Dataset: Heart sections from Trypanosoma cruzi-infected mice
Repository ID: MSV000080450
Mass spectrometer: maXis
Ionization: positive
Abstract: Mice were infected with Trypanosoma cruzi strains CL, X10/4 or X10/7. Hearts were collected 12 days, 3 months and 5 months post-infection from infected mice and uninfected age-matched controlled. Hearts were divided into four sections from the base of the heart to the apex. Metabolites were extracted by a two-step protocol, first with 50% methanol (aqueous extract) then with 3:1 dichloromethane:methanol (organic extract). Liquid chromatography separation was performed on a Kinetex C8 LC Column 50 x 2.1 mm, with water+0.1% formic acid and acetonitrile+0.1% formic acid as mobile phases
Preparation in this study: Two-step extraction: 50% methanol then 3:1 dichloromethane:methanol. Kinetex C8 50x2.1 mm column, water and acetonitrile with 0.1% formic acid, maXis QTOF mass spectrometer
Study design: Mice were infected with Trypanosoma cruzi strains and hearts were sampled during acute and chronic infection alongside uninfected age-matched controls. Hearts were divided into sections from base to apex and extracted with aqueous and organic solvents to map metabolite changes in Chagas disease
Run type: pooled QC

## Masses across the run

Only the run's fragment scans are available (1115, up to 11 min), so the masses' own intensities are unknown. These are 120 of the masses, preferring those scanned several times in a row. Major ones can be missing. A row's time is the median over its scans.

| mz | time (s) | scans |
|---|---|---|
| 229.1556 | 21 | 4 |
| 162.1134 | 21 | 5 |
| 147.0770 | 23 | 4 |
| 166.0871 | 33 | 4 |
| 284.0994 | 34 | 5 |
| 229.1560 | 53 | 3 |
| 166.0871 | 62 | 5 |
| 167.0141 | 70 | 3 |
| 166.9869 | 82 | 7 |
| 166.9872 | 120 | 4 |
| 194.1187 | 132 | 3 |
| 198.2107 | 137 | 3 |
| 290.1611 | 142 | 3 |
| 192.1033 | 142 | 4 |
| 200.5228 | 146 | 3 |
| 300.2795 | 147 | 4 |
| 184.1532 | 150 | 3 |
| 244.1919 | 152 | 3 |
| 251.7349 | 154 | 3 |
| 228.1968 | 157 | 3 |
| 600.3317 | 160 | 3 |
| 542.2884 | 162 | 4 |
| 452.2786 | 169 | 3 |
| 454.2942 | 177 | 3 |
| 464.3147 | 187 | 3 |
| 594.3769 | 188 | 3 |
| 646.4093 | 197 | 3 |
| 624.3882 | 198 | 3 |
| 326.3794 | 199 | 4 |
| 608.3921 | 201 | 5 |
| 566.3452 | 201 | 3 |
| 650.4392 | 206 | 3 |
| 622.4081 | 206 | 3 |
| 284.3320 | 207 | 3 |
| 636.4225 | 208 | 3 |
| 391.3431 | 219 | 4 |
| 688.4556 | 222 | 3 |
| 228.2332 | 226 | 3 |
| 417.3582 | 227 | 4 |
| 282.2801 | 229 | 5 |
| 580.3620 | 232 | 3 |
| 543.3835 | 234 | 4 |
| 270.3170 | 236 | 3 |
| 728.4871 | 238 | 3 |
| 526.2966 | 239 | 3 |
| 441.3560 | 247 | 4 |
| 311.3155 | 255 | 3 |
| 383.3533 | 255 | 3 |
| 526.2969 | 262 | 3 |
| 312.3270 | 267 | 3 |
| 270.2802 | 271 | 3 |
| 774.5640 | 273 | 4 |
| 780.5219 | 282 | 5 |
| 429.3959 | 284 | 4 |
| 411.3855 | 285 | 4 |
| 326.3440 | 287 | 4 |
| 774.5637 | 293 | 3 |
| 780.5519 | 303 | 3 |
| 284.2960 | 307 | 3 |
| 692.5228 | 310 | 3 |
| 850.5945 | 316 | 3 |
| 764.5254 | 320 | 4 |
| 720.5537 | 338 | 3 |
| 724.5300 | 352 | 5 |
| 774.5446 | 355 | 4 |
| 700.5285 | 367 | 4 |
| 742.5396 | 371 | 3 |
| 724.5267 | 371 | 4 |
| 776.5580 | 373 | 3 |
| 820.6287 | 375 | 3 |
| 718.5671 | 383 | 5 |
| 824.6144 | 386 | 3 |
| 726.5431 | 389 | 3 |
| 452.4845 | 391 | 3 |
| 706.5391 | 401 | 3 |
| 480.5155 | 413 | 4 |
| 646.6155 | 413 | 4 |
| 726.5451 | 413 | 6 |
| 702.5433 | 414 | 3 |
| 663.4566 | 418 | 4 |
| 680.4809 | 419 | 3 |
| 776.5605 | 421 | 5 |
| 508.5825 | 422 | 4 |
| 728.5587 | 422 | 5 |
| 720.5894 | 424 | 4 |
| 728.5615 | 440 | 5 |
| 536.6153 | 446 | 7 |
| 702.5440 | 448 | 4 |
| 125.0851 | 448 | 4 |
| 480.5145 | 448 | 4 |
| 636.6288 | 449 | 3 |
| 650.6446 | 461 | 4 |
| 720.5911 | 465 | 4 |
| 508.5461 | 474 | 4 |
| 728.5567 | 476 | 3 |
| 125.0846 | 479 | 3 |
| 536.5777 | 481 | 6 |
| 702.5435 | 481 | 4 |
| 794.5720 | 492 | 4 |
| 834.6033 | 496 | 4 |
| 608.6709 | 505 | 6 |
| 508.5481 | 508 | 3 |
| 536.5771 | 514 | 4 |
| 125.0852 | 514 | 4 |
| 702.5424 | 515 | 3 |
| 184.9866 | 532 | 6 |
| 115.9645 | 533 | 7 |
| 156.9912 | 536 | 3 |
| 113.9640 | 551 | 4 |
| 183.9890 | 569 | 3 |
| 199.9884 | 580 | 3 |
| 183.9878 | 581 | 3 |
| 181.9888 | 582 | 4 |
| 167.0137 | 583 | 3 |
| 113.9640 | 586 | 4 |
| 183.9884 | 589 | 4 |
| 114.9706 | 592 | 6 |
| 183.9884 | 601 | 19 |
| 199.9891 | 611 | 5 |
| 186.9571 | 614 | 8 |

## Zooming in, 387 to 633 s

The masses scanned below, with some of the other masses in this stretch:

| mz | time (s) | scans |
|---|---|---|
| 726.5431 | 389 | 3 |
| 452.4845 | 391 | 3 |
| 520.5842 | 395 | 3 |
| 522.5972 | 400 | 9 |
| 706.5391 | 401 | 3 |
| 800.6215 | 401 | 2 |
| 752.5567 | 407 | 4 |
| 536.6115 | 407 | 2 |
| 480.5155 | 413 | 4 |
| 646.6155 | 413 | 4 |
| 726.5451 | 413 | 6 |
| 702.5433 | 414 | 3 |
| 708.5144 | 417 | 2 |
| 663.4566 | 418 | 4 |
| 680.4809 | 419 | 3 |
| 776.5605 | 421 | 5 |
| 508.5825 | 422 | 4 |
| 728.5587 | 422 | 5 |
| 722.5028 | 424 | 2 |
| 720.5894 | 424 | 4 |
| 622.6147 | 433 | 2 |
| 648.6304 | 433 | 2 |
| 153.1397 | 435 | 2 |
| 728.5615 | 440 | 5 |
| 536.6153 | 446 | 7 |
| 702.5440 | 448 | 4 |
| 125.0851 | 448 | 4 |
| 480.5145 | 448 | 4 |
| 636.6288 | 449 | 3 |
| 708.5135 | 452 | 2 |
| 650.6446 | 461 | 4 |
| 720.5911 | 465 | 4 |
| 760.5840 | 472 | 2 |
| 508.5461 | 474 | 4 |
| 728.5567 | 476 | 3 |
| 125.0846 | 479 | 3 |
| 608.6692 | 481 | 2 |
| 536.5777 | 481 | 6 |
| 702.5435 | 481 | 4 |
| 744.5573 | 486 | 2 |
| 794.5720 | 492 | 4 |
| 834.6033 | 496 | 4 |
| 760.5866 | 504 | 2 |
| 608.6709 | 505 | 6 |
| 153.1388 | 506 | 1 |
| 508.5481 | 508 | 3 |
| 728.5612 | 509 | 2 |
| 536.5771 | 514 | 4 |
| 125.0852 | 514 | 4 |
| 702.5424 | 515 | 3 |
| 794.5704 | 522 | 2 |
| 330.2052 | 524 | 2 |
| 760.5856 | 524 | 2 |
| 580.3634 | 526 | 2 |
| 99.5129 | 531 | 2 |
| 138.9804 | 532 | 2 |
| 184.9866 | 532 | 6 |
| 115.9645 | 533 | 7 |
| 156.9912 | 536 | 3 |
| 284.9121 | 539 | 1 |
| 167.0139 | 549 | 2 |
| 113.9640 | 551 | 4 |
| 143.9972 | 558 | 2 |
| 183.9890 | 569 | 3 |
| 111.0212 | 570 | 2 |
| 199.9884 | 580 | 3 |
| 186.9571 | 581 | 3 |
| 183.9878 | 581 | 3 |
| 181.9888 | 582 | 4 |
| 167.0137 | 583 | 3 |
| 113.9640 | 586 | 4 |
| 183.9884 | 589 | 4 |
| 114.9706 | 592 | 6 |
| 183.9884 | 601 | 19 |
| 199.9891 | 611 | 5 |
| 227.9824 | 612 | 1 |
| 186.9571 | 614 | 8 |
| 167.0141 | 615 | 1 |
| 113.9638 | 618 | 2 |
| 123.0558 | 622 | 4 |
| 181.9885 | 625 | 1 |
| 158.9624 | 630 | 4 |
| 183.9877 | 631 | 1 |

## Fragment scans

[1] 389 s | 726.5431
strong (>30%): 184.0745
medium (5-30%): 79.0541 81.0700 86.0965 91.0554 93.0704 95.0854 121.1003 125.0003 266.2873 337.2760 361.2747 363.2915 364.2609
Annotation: Ion formula probably C41H77NO7P+. This scan alone may not settle the call. Estimated probability 0.69.
Peaks:
  79.0541 C6H7+
  81.0700 C6H9+
  86.0965 C5H12N+
  91.0554 C7H7+
  93.0704 C7H9+
  95.0854 C7H11+
  121.1003 C9H13+
  266.2873 C18H36N+
  337.2760 C21H37O3+
  361.2747 C23H37O3+
  363.2915 C23H39O3+

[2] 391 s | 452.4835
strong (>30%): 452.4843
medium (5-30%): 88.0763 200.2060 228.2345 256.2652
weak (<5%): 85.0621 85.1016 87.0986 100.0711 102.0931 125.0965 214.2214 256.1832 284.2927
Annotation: Ion formula probably C30H62NO+. Estimated probability 0.60.
Possible structures for C30H61NO [M+H]+ (probability):
  N-hexadecyltetradecanamide, CCCCCCCCCCCCCCCCNC(=O)CCCCCCCCCCCCC (0.21)
  N-octadecyldodecanamide, CCCCCCCCCCCCCCCCCCNC(=O)CCCCCCCCCCC (0.16)
  N-tetradecylhexadecanamide, CCCCCCCCCCCCCCCC(=O)NCCCCCCCCCCCCCC (0.15)
  N-dodecyloctadecanamide, CCCCCCCCCCCCCCCCCC(=O)NCCCCCCCCCCCC (0.05)
  other (0.43)
Peaks:
  85.1016 C6H13+
  88.0763 C4H10NO+
  102.0931 C5H12NO+
  125.0965 C8H13O+
  228.2345 C14H30NO+
  256.2652 C16H34NO+ loss of C14H28
  284.2927 C18H38NO+ loss of C12H24
  452.4843 C30H62NO+ precursor

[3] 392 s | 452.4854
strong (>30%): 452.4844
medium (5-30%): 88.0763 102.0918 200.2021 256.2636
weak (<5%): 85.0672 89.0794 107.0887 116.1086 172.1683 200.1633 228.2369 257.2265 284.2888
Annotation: C30H62NO+; most likely C30H61NO as [M+H]+. No structure assigned. This scan alone may not settle the call. Estimated probability 0.74.
Possible structures for C30H61NO [M+H]+ (probability):
  N-hexadecyltetradecanamide, CCCCCCCCCCCCCCCCNC(=O)CCCCCCCCCCCCC (0.15)
  N-octadecyldodecanamide, CCCCCCCCCCCCCCCCCCNC(=O)CCCCCCCCCCC (0.10)
  N-tetradecylhexadecanamide, CCCCCCCCCCCCCCCC(=O)NCCCCCCCCCCCCCC (0.10)
  N-dodecyloctadecanamide, CCCCCCCCCCCCCCCCCC(=O)NCCCCCCCCCCCC (0.06)
  other (0.59)
Peaks:
  88.0763 C4H10NO+
  102.0918 C5H12NO+
  116.1086 C6H14NO+
  172.1683 C10H22NO+
  200.2021 C12H26NO+
  256.2636 C16H34NO+ loss of C14H28
  452.4844 C30H62NO+ precursor

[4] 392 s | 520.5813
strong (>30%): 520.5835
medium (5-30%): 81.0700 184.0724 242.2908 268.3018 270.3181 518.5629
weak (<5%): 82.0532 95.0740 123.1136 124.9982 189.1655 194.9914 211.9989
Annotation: Formula candidates: C36H74N+ 0.33.

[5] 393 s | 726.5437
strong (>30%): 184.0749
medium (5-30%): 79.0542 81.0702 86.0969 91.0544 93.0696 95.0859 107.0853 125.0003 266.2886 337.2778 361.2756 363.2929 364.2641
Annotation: Ion formula probably C41H77NO7P+. Estimated probability 0.75.
Peaks:
  79.0542 C6H7+
  81.0702 C6H9+
  86.0969 C5H12N+
  91.0544 C7H7+
  93.0696 C7H9+
  95.0859 C7H11+
  107.0853 C8H11+
  361.2756 C23H37O3+

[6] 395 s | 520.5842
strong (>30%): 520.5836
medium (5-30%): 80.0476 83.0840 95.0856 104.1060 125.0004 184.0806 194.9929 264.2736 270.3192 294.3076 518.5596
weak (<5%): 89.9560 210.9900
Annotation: Low-mass fragments fit 104.1060 C5H14NO+, 83.0840 C6H11+. Commonly read as 104.1060 (choline), though other structures fit.

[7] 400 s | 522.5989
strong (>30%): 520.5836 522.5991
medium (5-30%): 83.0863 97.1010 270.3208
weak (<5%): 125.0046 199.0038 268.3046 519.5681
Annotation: Ion formula probably C36H76N+.

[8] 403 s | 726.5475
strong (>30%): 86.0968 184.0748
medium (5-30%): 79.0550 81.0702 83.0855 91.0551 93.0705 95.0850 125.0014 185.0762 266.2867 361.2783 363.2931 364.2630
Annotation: Ion formula probably C41H77NO7P+. This scan alone may not settle the call. Estimated probability 0.62.
Peaks:
  79.0550 C6H7+
  81.0702 C6H9+
  83.0855 C6H11+
  86.0968 C5H12N+
  91.0551 C7H7+
  93.0705 C7H9+
  95.0850 C7H11+
  266.2867 C18H36N+

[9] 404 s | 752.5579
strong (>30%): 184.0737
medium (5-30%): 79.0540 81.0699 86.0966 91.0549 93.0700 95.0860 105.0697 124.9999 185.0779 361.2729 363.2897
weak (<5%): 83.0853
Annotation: Ion formula probably C43H79NO7P+. Estimated probability 0.84. Likely class: Glycerophospholipids. This scan alone may not settle the call.
Peaks:
  79.0540 C6H7+
  81.0699 C6H9+
  83.0853 C6H11+
  86.0966 C5H12N+
  91.0549 C7H7+
  93.0700 C7H9+
  95.0860 C7H11+
  105.0697 C8H9+
  361.2729 C23H37O3+
  363.2897 C23H39O3+

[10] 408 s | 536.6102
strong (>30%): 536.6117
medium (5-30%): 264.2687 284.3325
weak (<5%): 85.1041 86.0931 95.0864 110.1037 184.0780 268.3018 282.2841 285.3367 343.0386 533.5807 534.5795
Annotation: Ion formula probably C37H78N+. This scan alone may not settle the call.

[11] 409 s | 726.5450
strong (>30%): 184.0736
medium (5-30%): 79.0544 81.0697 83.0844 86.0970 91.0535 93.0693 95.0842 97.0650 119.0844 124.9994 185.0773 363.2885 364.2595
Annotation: Ion formula probably C41H77NO7P+. Estimated probability 0.65. Likely class: Glycerophospholipids.
Peaks:
  79.0544 C6H7+
  81.0697 C6H9+
  83.0844 C6H11+
  86.0970 C5H12N+
  91.0535 C7H7+
  93.0693 C7H9+
  95.0842 C7H11+
  97.0650 C6H9O+
  119.0844 C9H11+
  363.2885 C23H39O3+
  364.2595 C18H39NO4P+

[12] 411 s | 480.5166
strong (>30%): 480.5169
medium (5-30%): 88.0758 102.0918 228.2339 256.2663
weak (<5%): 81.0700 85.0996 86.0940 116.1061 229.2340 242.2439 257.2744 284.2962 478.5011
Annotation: C32H66NO+; most likely C32H65NO as [M+H]+. No structure assigned. Estimated probability 0.96.
Peaks:
  81.0700 C6H9+
  85.0996 C6H13+
  88.0758 C4H10NO+
  102.0918 C5H12NO+
  116.1061 C6H14NO+
  228.2339 C14H30NO+
  256.2663 C16H34NO+
  284.2962 C18H38NO+ loss of C14H28
  480.5169 C32H66NO+ precursor

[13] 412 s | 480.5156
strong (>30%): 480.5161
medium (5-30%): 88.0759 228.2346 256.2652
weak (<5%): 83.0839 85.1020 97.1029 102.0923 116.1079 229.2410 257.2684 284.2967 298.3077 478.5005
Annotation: C32H66NO+; most likely C32H65NO as [M+H]+. No structure assigned. Estimated probability 0.99.
Peaks:
  83.0839 C6H11+
  85.1020 C6H13+
  88.0759 C4H10NO+
  97.1029 C7H13+
  102.0923 C5H12NO+
  116.1079 C6H14NO+
  228.2346 C14H30NO+
  256.2652 C16H34NO+
  284.2967 C18H38NO+ loss of C14H28
  298.3077 C19H40NO+ loss of C13H26
  480.5161 C32H66NO+ precursor

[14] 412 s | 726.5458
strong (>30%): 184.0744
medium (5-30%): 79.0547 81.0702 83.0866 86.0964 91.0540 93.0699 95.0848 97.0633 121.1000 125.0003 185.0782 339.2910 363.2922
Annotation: Ion formula probably C41H77NO7P+. This scan alone may not settle the call. Estimated probability 0.63.
Peaks:
  79.0547 C6H7+
  81.0702 C6H9+
  83.0866 C6H11+
  86.0964 C5H12N+
  91.0540 C7H7+
  93.0699 C7H9+
  95.0848 C7H11+
  97.0633 C6H9O+
  121.1000 C9H13+
  339.2910 C21H39O3+
  363.2922 C23H39O3+

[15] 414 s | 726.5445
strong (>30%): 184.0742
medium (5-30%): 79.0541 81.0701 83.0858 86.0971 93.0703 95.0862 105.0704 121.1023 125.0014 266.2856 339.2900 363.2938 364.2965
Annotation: Ion formula probably C41H77NO7P+. This scan alone may not settle the call. Estimated probability 0.66.
Peaks:
  79.0541 C6H7+
  81.0701 C6H9+
  83.0858 C6H11+
  86.0971 C5H12N+
  93.0703 C7H9+
  95.0862 C7H11+
  105.0704 C8H9+
  121.1023 C9H13+
  266.2856 C18H36N+
  339.2900 C21H39O3+

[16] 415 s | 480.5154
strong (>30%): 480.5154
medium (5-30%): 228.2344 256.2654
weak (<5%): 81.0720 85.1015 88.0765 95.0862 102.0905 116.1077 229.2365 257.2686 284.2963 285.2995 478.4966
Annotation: C32H66NO+; most likely C32H65NO as [M+H]+. No structure assigned. Estimated probability 0.99.
Peaks:
  85.1015 C6H13+
  88.0765 C4H10NO+
  95.0862 C7H11+
  102.0905 C5H12NO+
  116.1077 C6H14NO+
  228.2344 C14H30NO+
  256.2654 C16H34NO+
  284.2963 C18H38NO+ loss of C14H28
  480.5154 C32H66NO+ precursor

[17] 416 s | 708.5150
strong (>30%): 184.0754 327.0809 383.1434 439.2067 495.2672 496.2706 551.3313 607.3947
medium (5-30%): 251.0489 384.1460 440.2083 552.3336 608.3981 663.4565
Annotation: Losses from the precursor: C2H7N to 663.4565. Formula candidates: C37H75NO9P+ 0.21.

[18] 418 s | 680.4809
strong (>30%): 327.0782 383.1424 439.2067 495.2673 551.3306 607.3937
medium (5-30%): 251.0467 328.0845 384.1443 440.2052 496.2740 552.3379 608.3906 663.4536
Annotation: Ion formula probably C42H67NO4P+. Estimated probability 0.85. Likely class: Organic phosphoric acids and derivatives.
Peaks:
  383.1424 C22H24O4P+
  439.2067 C26H32O4P+
  495.2673 C30H40O4P+ loss of C12H27N
  551.3306 C34H48O4P+ loss of C8H19N
  607.3937 C38H56O4P+ loss of C4H11N
  608.3906 C37H55NO4P+ loss of C5H12
  663.4536 C42H64O4P+ loss of NH3

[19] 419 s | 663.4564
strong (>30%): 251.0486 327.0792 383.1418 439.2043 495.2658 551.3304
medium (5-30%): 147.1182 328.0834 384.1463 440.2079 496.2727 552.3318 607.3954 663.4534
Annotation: C42H63O4P, [M+H]+: Tris(2,4-di-tert-butylphenyl)phosphate or an isomer (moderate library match). CC(C)(C)c1ccc(OP(=O)(Oc2ccc(C(C)(C)C)cc2C(C)(C)C)Oc2ccc(C(C)(C)C)cc2C(C)(C)C)c(C(C)(C)C)c1.
Peaks:
  383.1418 C22H24O4P+
  439.2043 C26H32O4P+
  495.2658 C30H40O4P+ loss of C12H24
  551.3304 C34H48O4P+ loss of C8H16
  607.3954 C38H56O4P+ loss of C4H8
  663.4534 C42H64O4P+ precursor

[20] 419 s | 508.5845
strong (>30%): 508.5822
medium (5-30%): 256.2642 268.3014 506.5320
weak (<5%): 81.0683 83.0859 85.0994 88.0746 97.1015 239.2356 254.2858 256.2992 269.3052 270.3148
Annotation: Low-mass fragments fit 97.1015 C7H13+, 88.0746 C4H10NO+, 83.0859 C6H11+.

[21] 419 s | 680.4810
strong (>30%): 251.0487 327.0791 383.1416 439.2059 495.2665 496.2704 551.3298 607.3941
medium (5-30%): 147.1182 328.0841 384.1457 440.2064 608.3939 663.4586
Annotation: Elutes with scan 19, and together they fit one molecule, C42H63O4P, as [M+H]+ there and [M+NH4]+ here. [M+NH4]+ of C42H63O4P, probably Tris(2,4-di-tert-butylphenyl)phosphate, CC(C)(C)c1ccc(OP(=O)(Oc2ccc(C(C)(C)C)cc2C(C)(C)C)Oc2ccc(C(C)(C)C)cc2C(C)(C)C)c(C(C)(C)C)c1. Estimated probability 0.71.
Possible structures for C42H63O4P [M+NH4]+ (probability):
  Tris(2,4-di-tert-butylphenyl)phosphate, CC(C)(C)c1ccc(OP(=O)(Oc2ccc(C(C)(C)C)cc2C(C)(C)C)Oc2ccc(C(C)(C)C)cc2C(C)(C)C)c(C(C)(C)C)c1 (0.71)
  other (0.29)
Peaks:
  147.1182 C11H15+
  383.1416 C22H24O4P+
  439.2059 C26H32O4P+
  495.2665 C30H40O4P+ loss of C12H27N
  551.3298 C34H48O4P+ loss of C8H19N
  607.3941 C38H56O4P+ loss of C4H11N
  608.3939 C37H55NO4P+ loss of C5H12
  663.4586 C42H64O4P+ loss of NH3

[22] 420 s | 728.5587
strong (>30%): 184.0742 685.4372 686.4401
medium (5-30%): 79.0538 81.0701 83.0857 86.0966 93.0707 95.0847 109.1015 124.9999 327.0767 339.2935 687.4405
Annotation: Ion formula probably C41H79NO7P+. Estimated probability 0.60.
Peaks:
  79.0538 C6H7+
  81.0701 C6H9+
  83.0857 C6H11+
  86.0966 C5H12N+
  93.0707 C7H9+
  95.0847 C7H11+
  109.1015 C8H13+

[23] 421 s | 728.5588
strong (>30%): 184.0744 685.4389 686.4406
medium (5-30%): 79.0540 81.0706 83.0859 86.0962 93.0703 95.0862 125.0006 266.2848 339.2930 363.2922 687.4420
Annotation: Ion formula probably C41H79NO7P+. Estimated probability 0.75. Likely class: Glycerophospholipids.
Peaks:
  79.0540 C6H7+
  81.0706 C6H9+
  83.0859 C6H11+
  86.0962 C5H12N+
  93.0703 C7H9+
  95.0862 C7H11+
  266.2848 C18H36N+
  363.2922 C23H39O3+

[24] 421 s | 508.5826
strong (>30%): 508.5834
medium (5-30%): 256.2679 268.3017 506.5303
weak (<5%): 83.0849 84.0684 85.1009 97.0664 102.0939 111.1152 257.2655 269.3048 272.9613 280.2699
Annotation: Low-mass fragments fit 111.1152 C8H15+, 85.1009 C6H13+, 83.0849 C6H11+.

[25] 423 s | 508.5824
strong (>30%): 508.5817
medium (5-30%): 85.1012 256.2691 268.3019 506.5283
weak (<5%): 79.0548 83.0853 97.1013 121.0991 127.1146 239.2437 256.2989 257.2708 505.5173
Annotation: Low-mass fragments fit 97.1013 C7H13+, 85.1012 C6H13+, 83.0853 C6H11+.

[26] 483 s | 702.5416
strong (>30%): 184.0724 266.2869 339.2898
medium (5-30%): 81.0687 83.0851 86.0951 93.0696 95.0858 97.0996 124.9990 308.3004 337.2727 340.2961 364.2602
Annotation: The ion is C39H77NO7P+. Estimated probability 0.98.
Peaks:
  81.0687 C6H9+
  83.0851 C6H11+
  86.0951 C5H12N+
  93.0696 C7H9+
  95.0858 C7H11+
  97.0996 C7H13+
  266.2869 C18H36N+
  337.2727 C21H37O3+
  339.2898 C21H39O3+

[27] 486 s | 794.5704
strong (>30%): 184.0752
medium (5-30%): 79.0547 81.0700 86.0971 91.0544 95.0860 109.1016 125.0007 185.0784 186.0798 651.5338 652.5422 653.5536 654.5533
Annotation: The ion is C45H81NO8P+. Estimated probability 0.99.
Peaks:
  79.0547 C6H7+
  81.0700 C6H9+
  86.0971 C5H12N+
  91.0544 C7H7+
  95.0860 C7H11+
  109.1016 C8H13+
  652.5422 C39H75NO4P+ loss of C6H6O4
  653.5536 C43H73O4+ loss of C2H8NO4P

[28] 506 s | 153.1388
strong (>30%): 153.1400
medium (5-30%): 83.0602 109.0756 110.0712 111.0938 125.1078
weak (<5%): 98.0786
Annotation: The ion is C9H17N2+. Estimated probability 1.00.
Peaks:
  83.0602 C4H7N2+ loss of C5H10
  109.0756 C6H9N2+ loss of C3H8
  111.0938 C6H11N2+ loss of C3H6
  125.1078 C7H13N2+ loss of C2H4
  153.1400 C9H17N2+ precursor

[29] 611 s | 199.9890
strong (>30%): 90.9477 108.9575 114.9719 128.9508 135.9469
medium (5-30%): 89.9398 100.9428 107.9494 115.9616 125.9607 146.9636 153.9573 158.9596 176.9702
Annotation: Likely inorganic or metal-containing ion. This scan alone may not settle the call. Estimated probability 0.78.

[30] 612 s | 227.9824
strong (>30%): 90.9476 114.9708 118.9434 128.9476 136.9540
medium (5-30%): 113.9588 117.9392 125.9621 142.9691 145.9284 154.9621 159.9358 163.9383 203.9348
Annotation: Likely inorganic or metal-containing ion. This scan alone may not settle the call. Estimated probability 0.77.

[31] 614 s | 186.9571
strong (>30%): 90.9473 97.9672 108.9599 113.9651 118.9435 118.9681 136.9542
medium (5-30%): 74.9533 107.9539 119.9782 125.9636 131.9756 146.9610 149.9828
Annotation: Likely inorganic or metal-containing ion. Estimated probability 0.80.

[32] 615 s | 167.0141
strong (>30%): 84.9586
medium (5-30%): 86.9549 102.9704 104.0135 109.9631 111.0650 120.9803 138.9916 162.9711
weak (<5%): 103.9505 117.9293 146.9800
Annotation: Likely inorganic or metal-containing ion. Estimated probability 0.80.

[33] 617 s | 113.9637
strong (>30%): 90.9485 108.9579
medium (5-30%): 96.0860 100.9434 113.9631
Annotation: Reads as iron adduct ion (FeC2H4NO+). Estimated probability 0.96.

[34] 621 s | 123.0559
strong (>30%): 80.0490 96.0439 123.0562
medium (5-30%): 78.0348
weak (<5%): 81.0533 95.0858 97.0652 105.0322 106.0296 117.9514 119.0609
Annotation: [M+H]+ of C6H6N2O, probably Nicotinamide, NC(=O)c1cccnc1. Estimated probability 0.89.
Possible structures for C6H6N2O [M+H]+ (probability):
  Nicotinamide, NC(=O)c1cccnc1 (0.89)
  other (0.11)
Peaks:
  78.0348 C5H4N+ loss of CH3NO
  80.0490 C5H6N+ loss of HNCO
  96.0439 C5H6NO+ loss of HCN
  106.0296 C6H4NO+ loss of NH3
  123.0562 C6H7N2O+ precursor

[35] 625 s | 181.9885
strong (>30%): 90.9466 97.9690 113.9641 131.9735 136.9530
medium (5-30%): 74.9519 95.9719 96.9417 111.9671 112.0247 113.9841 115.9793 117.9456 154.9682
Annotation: Likely inorganic or metal-containing ion. Estimated probability 0.80.

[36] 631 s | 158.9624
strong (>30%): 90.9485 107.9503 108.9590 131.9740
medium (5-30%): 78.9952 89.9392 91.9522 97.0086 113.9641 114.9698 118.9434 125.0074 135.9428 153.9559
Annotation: Likely salt cluster ion. Estimated probability 0.80.

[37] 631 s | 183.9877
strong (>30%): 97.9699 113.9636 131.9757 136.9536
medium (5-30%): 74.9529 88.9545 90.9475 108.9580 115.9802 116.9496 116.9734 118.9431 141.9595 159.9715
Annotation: Likely inorganic or metal-containing ion. Estimated probability 0.80.

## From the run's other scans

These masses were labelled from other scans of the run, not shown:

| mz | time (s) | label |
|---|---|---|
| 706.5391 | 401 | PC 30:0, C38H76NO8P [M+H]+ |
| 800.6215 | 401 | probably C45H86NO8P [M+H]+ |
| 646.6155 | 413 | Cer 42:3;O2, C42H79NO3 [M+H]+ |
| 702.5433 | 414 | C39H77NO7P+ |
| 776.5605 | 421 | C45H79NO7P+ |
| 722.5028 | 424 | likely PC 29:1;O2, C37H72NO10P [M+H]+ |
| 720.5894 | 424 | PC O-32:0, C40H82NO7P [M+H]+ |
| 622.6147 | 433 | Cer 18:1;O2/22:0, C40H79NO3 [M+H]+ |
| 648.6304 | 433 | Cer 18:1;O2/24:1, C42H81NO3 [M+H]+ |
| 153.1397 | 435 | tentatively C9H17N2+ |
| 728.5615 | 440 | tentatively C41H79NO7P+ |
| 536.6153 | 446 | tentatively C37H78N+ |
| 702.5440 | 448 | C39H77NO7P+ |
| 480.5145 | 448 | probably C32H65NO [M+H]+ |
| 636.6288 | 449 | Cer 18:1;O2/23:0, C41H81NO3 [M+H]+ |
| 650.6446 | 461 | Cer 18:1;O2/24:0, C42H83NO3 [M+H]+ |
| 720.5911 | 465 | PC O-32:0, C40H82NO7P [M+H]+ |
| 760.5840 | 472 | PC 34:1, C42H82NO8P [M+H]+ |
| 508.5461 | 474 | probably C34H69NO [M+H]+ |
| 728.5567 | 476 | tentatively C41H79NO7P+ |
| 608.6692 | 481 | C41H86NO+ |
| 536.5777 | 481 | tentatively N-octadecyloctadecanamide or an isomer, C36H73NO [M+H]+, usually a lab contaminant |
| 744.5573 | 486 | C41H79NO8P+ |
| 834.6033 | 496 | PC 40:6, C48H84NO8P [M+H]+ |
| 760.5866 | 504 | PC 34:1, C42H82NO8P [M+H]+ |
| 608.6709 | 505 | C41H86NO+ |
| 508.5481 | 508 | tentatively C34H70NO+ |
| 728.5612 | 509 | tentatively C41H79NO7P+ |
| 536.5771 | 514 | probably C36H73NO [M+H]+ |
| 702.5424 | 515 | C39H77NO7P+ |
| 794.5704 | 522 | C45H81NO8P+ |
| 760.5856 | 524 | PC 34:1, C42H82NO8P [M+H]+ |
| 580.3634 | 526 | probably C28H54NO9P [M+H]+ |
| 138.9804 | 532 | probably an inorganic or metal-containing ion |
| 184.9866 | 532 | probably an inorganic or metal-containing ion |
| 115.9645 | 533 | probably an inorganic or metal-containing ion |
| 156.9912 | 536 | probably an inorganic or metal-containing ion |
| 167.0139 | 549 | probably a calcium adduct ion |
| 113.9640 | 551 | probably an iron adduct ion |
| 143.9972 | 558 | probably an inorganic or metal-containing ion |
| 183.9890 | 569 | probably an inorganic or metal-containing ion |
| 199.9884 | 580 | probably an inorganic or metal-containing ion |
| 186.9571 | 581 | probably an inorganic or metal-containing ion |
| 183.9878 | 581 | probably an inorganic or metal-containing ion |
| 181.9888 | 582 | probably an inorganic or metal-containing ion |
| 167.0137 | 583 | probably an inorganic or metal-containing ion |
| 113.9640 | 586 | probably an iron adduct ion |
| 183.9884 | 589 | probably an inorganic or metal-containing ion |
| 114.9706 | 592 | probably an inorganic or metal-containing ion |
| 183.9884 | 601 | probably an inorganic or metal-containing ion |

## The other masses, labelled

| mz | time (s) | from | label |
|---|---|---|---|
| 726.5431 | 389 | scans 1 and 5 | tentatively C41H77NO7P+ |
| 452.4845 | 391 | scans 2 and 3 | probably C30H61NO [M+H]+ |
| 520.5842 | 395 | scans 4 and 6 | unassigned |
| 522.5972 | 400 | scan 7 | tentatively C36H76N+ |
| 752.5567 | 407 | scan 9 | tentatively C43H79NO7P+ |
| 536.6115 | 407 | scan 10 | tentatively C37H78N+ |
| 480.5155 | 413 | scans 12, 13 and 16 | probably C32H65NO [M+H]+ |
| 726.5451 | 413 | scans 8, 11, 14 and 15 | tentatively C41H77NO7P+ |
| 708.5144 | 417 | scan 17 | unassigned |
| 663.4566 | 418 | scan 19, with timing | probably [M+H]+ of the molecule that gives 680.4809 (likely Tris(2,4-di-tert-butylphenyl)phosphate), usually a lab contaminant |
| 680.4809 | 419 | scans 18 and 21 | likely Tris(2,4-di-tert-butylphenyl)phosphate, C42H63O4P [M+NH4]+, usually a lab contaminant |
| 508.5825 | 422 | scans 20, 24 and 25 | unassigned |
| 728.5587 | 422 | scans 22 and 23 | tentatively C41H79NO7P+ |
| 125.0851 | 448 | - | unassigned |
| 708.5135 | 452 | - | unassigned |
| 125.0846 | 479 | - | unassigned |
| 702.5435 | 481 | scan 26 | C39H77NO7P+ |
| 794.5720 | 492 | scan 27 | C45H81NO8P+ |
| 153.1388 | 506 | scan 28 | C9H17N2+ |
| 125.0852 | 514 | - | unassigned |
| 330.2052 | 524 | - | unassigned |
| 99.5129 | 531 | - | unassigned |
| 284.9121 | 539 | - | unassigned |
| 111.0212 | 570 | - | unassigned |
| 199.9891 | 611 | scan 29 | probably an inorganic or metal-containing ion |
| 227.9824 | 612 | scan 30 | probably an inorganic or metal-containing ion |
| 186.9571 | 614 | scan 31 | probably an inorganic or metal-containing ion |
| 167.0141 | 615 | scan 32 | probably an inorganic or metal-containing ion |
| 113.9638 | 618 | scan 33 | probably an iron adduct ion |
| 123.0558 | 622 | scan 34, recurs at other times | likely Nicotinamide, C6H6N2O [M+H]+ (perhaps background, or a peak's tail) |
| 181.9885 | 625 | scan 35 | probably an inorganic or metal-containing ion |
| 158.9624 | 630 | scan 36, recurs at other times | probably a salt cluster ion (perhaps background, or a peak's tail) |
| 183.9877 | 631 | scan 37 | probably an inorganic or metal-containing ion |

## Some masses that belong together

- At 419 s, 2 masses probably come from one molecule, likely Tris(2,4-di-tert-butylphenyl)phosphate (C42H63O4P), usually a lab contaminant: 680.4809 [M+NH4]+ and 663.4566 [M+H]+.